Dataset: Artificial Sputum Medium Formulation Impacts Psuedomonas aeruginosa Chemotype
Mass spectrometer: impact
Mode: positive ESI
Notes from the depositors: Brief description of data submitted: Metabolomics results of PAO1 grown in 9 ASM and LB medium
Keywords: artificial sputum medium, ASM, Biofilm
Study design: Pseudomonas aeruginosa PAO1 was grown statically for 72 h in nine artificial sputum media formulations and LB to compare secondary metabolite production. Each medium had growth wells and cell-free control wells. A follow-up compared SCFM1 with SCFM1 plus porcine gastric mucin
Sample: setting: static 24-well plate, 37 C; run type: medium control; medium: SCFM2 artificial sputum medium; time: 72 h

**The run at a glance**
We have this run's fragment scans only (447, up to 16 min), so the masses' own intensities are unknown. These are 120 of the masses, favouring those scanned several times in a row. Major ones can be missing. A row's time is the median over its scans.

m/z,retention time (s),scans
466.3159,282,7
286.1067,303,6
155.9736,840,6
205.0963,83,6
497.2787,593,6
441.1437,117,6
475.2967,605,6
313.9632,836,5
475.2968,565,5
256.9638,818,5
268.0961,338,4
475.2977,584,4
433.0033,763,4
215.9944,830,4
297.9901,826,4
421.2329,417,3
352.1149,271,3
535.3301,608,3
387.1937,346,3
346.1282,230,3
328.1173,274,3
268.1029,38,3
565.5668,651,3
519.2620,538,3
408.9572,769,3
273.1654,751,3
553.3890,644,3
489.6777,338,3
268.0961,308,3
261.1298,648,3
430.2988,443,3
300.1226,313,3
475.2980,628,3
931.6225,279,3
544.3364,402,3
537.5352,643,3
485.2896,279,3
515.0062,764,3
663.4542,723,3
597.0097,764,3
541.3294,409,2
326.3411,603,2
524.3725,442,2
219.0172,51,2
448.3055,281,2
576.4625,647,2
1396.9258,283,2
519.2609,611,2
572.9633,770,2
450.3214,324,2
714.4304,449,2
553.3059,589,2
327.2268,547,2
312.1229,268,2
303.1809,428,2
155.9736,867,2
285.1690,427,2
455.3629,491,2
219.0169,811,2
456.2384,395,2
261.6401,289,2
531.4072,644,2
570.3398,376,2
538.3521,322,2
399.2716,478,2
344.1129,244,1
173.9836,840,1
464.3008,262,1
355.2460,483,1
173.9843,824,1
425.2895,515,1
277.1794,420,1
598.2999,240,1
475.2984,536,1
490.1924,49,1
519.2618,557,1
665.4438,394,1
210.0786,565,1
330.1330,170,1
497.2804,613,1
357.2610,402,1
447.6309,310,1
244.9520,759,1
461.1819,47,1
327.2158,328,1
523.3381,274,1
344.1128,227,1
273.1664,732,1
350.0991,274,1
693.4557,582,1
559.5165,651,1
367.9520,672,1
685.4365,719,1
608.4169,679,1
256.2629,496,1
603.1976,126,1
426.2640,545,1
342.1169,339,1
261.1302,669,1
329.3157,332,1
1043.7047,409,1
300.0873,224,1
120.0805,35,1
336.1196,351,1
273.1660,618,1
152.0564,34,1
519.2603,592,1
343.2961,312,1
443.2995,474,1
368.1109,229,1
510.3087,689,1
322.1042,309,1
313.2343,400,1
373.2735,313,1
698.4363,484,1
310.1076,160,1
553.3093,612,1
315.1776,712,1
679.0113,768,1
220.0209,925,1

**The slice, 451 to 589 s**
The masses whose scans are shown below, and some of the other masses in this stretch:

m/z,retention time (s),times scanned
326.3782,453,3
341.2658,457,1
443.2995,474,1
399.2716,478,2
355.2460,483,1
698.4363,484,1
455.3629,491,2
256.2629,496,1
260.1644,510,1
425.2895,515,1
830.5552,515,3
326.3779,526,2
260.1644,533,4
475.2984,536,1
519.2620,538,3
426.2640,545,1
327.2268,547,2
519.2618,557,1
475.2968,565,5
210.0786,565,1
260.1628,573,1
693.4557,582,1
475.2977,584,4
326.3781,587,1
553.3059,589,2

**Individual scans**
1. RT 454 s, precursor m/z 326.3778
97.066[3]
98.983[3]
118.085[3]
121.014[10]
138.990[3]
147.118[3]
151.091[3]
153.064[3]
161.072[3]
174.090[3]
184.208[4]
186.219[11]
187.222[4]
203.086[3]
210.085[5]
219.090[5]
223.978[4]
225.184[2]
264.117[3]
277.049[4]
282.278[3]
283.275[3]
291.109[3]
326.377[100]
Tentative composition C22H48N+.

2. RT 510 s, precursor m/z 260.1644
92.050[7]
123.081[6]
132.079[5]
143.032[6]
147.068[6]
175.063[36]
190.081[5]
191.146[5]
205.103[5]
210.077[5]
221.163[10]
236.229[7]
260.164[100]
[M+H]+ of C16H21NO2; probably 2-heptyl-3-hydroxy-4(1H)-Quinolone, CCCCCCCc1nc2ccccc2c(O)c1O or a near isomer. Confidence 0.71.
Peak formulas, by exact mass: m/z 92.050 C6H6N+; m/z 123.081 C8H11O+; m/z 132.079 C9H10N+; m/z 260.164 C16H22NO2+ precursor
Possible structures for C16H21NO2 [M+H]+ (probability): 2-heptyl-3-hydroxy-4(1H)-Quinolone, CCCCCCCc1nc2ccccc2c(O)c1O (44%); something else (56%)

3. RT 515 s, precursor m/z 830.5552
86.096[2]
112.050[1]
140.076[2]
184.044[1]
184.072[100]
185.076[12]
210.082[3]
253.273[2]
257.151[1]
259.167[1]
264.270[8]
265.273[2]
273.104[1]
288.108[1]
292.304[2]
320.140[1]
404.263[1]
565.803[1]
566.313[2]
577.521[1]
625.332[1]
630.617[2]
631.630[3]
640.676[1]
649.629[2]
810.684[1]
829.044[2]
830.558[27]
Tentative composition C44H81NO11P+. Confidence 0.76. Class: Glycerophospholipids.
Peak formulas, by exact mass: m/z 184.072 C5H15NO4P+; m/z 264.270 C18H34N+; m/z 830.558 C44H81NO11P+ precursor

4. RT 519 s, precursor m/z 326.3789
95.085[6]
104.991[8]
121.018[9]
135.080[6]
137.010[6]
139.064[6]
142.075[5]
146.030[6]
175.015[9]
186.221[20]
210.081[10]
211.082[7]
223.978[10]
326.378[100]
[M]+ of C22H48N; a weak lead is Didecyl-dimethylammonium, CCCCCCCCCC[N+](C)(C)CCCCCCCCCC or something close to it.

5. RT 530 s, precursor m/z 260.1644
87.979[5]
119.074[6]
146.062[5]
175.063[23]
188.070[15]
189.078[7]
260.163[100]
Tentative composition C16H22NO2+. Confidence 0.88.
Peak formulas, by exact mass: m/z 188.070 C11H10NO2+ loss of C5H12; m/z 260.163 C16H22NO2+ precursor
Possible structures for C16H21NO2 [M+H]+ (probability): 2-heptyl-3-hydroxy-4(1H)-Quinolone, CCCCCCCc1nc2ccccc2c(O)c1O (33%); something else (67%)

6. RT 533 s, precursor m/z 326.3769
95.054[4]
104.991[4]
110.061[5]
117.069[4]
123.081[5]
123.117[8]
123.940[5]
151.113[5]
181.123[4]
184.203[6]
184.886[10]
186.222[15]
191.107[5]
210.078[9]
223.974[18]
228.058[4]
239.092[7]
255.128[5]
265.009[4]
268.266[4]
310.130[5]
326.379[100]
Tentative composition C22H48N+.

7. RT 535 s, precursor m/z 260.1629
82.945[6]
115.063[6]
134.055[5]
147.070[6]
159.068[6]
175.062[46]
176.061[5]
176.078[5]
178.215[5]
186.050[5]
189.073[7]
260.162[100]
Ion C16H22NO2+, likely [M+H]+ of C16H21NO2; structure open. Confidence 0.85.
Possible structures for C16H21NO2 [M+H]+ (probability): 2-heptyl-3-hydroxy-4(1H)-Quinolone, CCCCCCCc1nc2ccccc2c(O)c1O (23%); something else (77%)

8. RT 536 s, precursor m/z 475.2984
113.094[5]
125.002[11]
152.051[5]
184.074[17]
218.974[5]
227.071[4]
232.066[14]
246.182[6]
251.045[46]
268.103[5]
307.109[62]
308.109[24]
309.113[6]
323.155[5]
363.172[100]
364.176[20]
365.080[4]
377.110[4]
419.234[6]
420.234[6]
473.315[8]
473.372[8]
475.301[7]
Ion C28H44O4P+, likely [M+H]+ of C28H43O4P; structure open. Confidence 0.86. Class: Organic phosphoric acids and derivatives.
Peak formulas, by exact mass: m/z 251.045 C12H12O4P+; m/z 307.109 C16H20O4P+; m/z 363.172 C20H28O4P+; m/z 419.234 C24H36O4P+ loss of C4H8; m/z 475.301 C28H44O4P+ precursor

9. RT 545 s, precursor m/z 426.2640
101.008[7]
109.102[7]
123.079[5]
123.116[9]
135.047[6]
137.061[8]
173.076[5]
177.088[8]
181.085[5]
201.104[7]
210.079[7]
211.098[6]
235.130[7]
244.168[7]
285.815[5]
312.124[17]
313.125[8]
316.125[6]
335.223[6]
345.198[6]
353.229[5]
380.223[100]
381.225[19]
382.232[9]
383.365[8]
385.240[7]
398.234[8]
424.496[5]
Tentative composition C26H36NO4+. Confidence 0.53.
Peak formulas, by exact mass: m/z 109.102 C8H13+; m/z 123.079 C8H11O+; m/z 123.116 C9H15+; m/z 181.085 C10H13O3+; m/z 244.168 C16H22NO+; m/z 312.124 C18H18NO4+; m/z 380.223 C24H30NO3+ loss of C2H6O; m/z 398.234 C24H32NO4+ loss of C2H4

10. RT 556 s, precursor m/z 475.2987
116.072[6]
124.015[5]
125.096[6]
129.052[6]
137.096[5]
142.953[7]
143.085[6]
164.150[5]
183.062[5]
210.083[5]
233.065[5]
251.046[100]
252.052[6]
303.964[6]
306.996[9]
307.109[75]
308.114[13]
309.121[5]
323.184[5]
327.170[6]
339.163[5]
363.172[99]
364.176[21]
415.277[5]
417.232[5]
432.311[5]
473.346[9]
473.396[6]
Tentatively bis(2,4-ditert-butylphenyl) hydrogen phosphate, CC(C)(C)c1ccc(OP(=O)(O)Oc2ccc(C(C)(C)C)cc2C(C)(C)C)c(C(C)(C)C)c1 (C28H43O4P, [M+H]+). Confidence 0.67. Class: Organic phosphoric acids and derivatives.
Peak formulas, by exact mass: m/z 125.096 C8H13O+; m/z 137.096 C9H13O+; m/z 142.953 C4O4P+; m/z 143.085 C11H11+; m/z 251.046 C12H12O4P+; m/z 307.109 C16H20O4P+; m/z 327.170 C17H28O4P+; m/z 363.172 C20H28O4P+
Possible structures for C28H43O4P [M+H]+ (probability): bis(2,4-ditert-butylphenyl) hydrogen phosphate, CC(C)(C)c1ccc(OP(=O)(O)Oc2ccc(C(C)(C)C)cc2C(C)(C)C)c(C(C)(C)C)c1 (67%); something else (33%)

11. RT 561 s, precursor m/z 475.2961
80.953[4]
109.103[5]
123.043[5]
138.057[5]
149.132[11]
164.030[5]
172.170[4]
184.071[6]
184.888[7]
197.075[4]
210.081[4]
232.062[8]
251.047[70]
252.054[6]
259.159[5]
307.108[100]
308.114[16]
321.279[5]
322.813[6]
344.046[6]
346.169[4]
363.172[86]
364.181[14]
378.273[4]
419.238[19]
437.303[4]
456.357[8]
Ion C28H44O4P+, likely [M+H]+ of C28H43O4P; structure open. Confidence 0.87.
Peak formulas, by exact mass: m/z 149.132 C11H17+; m/z 307.108 C16H20O4P+; m/z 363.172 C20H28O4P+

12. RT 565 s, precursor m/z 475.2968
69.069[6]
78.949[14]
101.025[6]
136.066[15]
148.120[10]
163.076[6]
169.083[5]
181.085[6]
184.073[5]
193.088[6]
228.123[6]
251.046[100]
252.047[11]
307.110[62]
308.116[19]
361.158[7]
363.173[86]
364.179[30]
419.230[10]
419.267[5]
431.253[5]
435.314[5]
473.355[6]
Ion C28H44O4P+, likely [M+H]+ of C28H43O4P; structure open. Confidence 0.87. Class: Organic phosphoric acids and derivatives.
Peak formulas, by exact mass: m/z 69.069 C5H9+; m/z 251.046 C12H12O4P+; m/z 307.110 C16H20O4P+; m/z 361.158 C20H26O4P+; m/z 363.173 C20H28O4P+; m/z 419.267 C25H40O3P+ loss of C3H4O

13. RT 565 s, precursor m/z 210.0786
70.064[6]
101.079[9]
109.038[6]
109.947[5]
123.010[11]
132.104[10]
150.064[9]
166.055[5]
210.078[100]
Tentatively 3[N-Morpholino]propane sulfonic acid, O=S(=O)(O)CCCN1CCOCC1 (C7H15NO4S, [M+H]+).

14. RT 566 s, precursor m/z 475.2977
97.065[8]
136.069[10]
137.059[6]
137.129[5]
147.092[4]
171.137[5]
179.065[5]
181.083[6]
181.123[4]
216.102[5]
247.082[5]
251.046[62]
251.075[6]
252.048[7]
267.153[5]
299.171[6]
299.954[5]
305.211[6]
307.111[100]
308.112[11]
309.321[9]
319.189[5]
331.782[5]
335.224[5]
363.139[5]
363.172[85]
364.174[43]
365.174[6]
Tentatively bis(2,4-ditert-butylphenyl) hydrogen phosphate, CC(C)(C)c1ccc(OP(=O)(O)Oc2ccc(C(C)(C)C)cc2C(C)(C)C)c(C(C)(C)C)c1 (C28H43O4P, [M+H]+). Confidence 0.53. Class: Organic phosphoric acids and derivatives. This scan alone may not settle the call.
Peak formulas, by exact mass: m/z 97.065 C6H9O+; m/z 307.111 C16H20O4P+; m/z 363.172 C20H28O4P+
Possible structures for C28H43O4P [M+H]+ (probability): bis(2,4-ditert-butylphenyl) hydrogen phosphate, CC(C)(C)c1ccc(OP(=O)(O)Oc2ccc(C(C)(C)C)cc2C(C)(C)C)c(C(C)(C)C)c1 (53%); something else (47%)

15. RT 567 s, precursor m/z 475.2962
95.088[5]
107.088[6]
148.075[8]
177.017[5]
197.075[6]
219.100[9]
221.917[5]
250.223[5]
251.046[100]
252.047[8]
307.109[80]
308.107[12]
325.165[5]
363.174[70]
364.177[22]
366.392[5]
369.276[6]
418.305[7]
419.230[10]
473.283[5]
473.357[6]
Ion C28H44O4P+, likely [M+H]+ of C28H43O4P; structure open. Confidence 0.88.
Peak formulas, by exact mass: m/z 251.046 C12H12O4P+; m/z 307.109 C16H20O4P+; m/z 363.174 C20H28O4P+

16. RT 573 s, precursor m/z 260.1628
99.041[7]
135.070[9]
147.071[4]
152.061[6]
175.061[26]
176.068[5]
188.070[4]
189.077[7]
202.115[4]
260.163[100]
Tentatively 2-heptyl-3-hydroxy-4(1H)-Quinolone, CCCCCCCc1nc2ccccc2c(O)c1O (C16H21NO2, [M+H]+). Confidence 0.51. Class: Quinolines and derivatives.
Peak formulas, by exact mass: m/z 188.070 C11H10NO2+ loss of C5H12; m/z 260.163 C16H22NO2+ precursor
Possible structures for C16H21NO2 [M+H]+ (probability): 2-heptyl-3-hydroxy-4(1H)-Quinolone, CCCCCCCc1nc2ccccc2c(O)c1O (51%); something else (49%)

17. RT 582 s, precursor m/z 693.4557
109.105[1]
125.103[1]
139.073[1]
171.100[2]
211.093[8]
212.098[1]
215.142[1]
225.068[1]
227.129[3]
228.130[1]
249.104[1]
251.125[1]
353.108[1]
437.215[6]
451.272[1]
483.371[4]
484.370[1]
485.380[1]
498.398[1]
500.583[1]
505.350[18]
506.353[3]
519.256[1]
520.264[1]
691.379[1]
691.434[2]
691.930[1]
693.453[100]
Tentative composition C37H66NaO10+.
Peak formulas, by exact mass: m/z 211.093 C9H16NaO4+; m/z 215.142 C15H19O+; m/z 227.129 C12H19O4+; m/z 251.125 C12H20NaO4+; m/z 437.215 C21H34NaO8+; m/z 483.371 C28H51O6+; m/z 693.453 C37H66NaO10+ precursor

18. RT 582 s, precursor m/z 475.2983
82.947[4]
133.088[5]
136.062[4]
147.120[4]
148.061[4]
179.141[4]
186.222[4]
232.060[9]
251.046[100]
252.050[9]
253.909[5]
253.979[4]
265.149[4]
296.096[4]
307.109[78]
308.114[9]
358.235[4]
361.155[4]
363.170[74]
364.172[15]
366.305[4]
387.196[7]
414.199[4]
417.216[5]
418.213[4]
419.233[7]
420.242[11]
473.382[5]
Ion C28H44O4P+, likely [M+H]+ of C28H43O4P; structure open. Confidence 0.86. Class: Organic phosphoric acids and derivatives.
Peak formulas, by exact mass: m/z 251.046 C12H12O4P+; m/z 307.109 C16H20O4P+; m/z 361.155 C20H26O4P+; m/z 363.170 C20H28O4P+; m/z 417.216 C24H34O4P+ loss of C4H10; m/z 419.233 C24H36O4P+ loss of C4H8

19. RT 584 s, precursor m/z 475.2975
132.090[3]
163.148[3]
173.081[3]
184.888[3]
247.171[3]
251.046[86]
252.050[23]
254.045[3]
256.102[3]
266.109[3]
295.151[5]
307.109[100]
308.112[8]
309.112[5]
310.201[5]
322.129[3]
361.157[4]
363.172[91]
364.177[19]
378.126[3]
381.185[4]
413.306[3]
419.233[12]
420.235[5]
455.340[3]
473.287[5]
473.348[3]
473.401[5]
Ion C28H44O4P+, likely [M+H]+ of C28H43O4P; structure open. Confidence 0.89. Class: Organic phosphoric acids and derivatives.
Peak formulas, by exact mass: m/z 251.046 C12H12O4P+; m/z 307.109 C16H20O4P+; m/z 363.172 C20H28O4P+; m/z 419.233 C24H36O4P+ loss of C4H8

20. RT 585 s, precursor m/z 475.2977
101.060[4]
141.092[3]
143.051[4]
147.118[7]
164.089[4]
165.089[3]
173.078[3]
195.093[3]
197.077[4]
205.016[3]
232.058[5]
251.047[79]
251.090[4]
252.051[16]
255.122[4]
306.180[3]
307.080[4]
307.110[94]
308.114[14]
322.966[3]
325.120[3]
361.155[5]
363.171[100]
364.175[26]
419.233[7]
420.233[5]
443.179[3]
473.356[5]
Ion C28H44O4P+, likely [M+H]+ of C28H43O4P; structure open. Confidence 0.88. Class: Organic phosphoric acids and derivatives.
Peak formulas, by exact mass: m/z 147.118 C11H15+; m/z 307.110 C16H20O4P+; m/z 361.155 C20H26O4P+; m/z 363.171 C20H28O4P+; m/z 419.233 C24H36O4P+ loss of C4H8

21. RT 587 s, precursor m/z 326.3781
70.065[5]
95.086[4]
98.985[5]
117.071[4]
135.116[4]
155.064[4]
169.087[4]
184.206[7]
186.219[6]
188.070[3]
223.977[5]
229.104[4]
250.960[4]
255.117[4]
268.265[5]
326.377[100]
[M]+ of C22H48N; probably Didecyl-dimethylammonium, CCCCCCCCCC[N+](C)(C)CCCCCCCCCC or a near isomer.

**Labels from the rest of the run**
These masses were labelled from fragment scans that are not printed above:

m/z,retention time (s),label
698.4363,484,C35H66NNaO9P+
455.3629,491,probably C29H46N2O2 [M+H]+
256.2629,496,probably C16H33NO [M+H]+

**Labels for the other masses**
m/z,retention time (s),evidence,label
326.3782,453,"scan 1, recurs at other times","tentatively C22H48N+ (perhaps background, or a peak's tail)"
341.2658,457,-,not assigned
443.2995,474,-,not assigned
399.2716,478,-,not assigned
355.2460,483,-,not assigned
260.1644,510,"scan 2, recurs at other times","likely 2-heptyl-3-hydroxy-4(1H)-Quinolone or an isomer, C16H21NO2 [M+H]+ (perhaps background, or a peak's tail)"
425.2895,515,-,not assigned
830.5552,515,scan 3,tentatively C44H81NO11P+
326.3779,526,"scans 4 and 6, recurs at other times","tentatively Didecyl-dimethylammonium or an isomer, C22H48N [M]+, usually a lab contaminant (perhaps background, or a peak's tail)"
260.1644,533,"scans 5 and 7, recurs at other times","probably C16H21NO2 [M+H]+ (perhaps background, or a peak's tail)"
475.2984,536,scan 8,probably C28H43O4P [M+H]+
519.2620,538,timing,probably [M+2Na-H]+ of the molecule that gives 475.2984 (C28H43O4P)
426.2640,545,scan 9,tentatively C26H36NO4+
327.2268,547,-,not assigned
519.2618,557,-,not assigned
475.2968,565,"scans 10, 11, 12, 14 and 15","tentatively bis(2,4-ditert-butylphenyl) hydrogen phosphate, C28H43O4P [M+H]+, usually a lab contaminant"
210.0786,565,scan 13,"tentatively 3[N-Morpholino]propane sulfonic acid, C7H15NO4S [M+H]+, usually a lab contaminant"
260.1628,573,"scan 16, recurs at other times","tentatively 2-heptyl-3-hydroxy-4(1H)-Quinolone, C16H21NO2 [M+H]+ (perhaps background, or a peak's tail)"
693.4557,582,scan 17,tentatively C37H66NaO10+
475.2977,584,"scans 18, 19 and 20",probably C28H43O4P [M+H]+
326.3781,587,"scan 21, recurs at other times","likely Didecyl-dimethylammonium or an isomer, C22H48N [M]+, usually a lab contaminant (perhaps background, or a peak's tail)"
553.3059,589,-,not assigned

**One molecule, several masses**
- At 536 s, 2 masses probably come from one molecule, C28H43O4P: 475.2984 [M+H]+ and 519.2620 [M+2Na-H]+.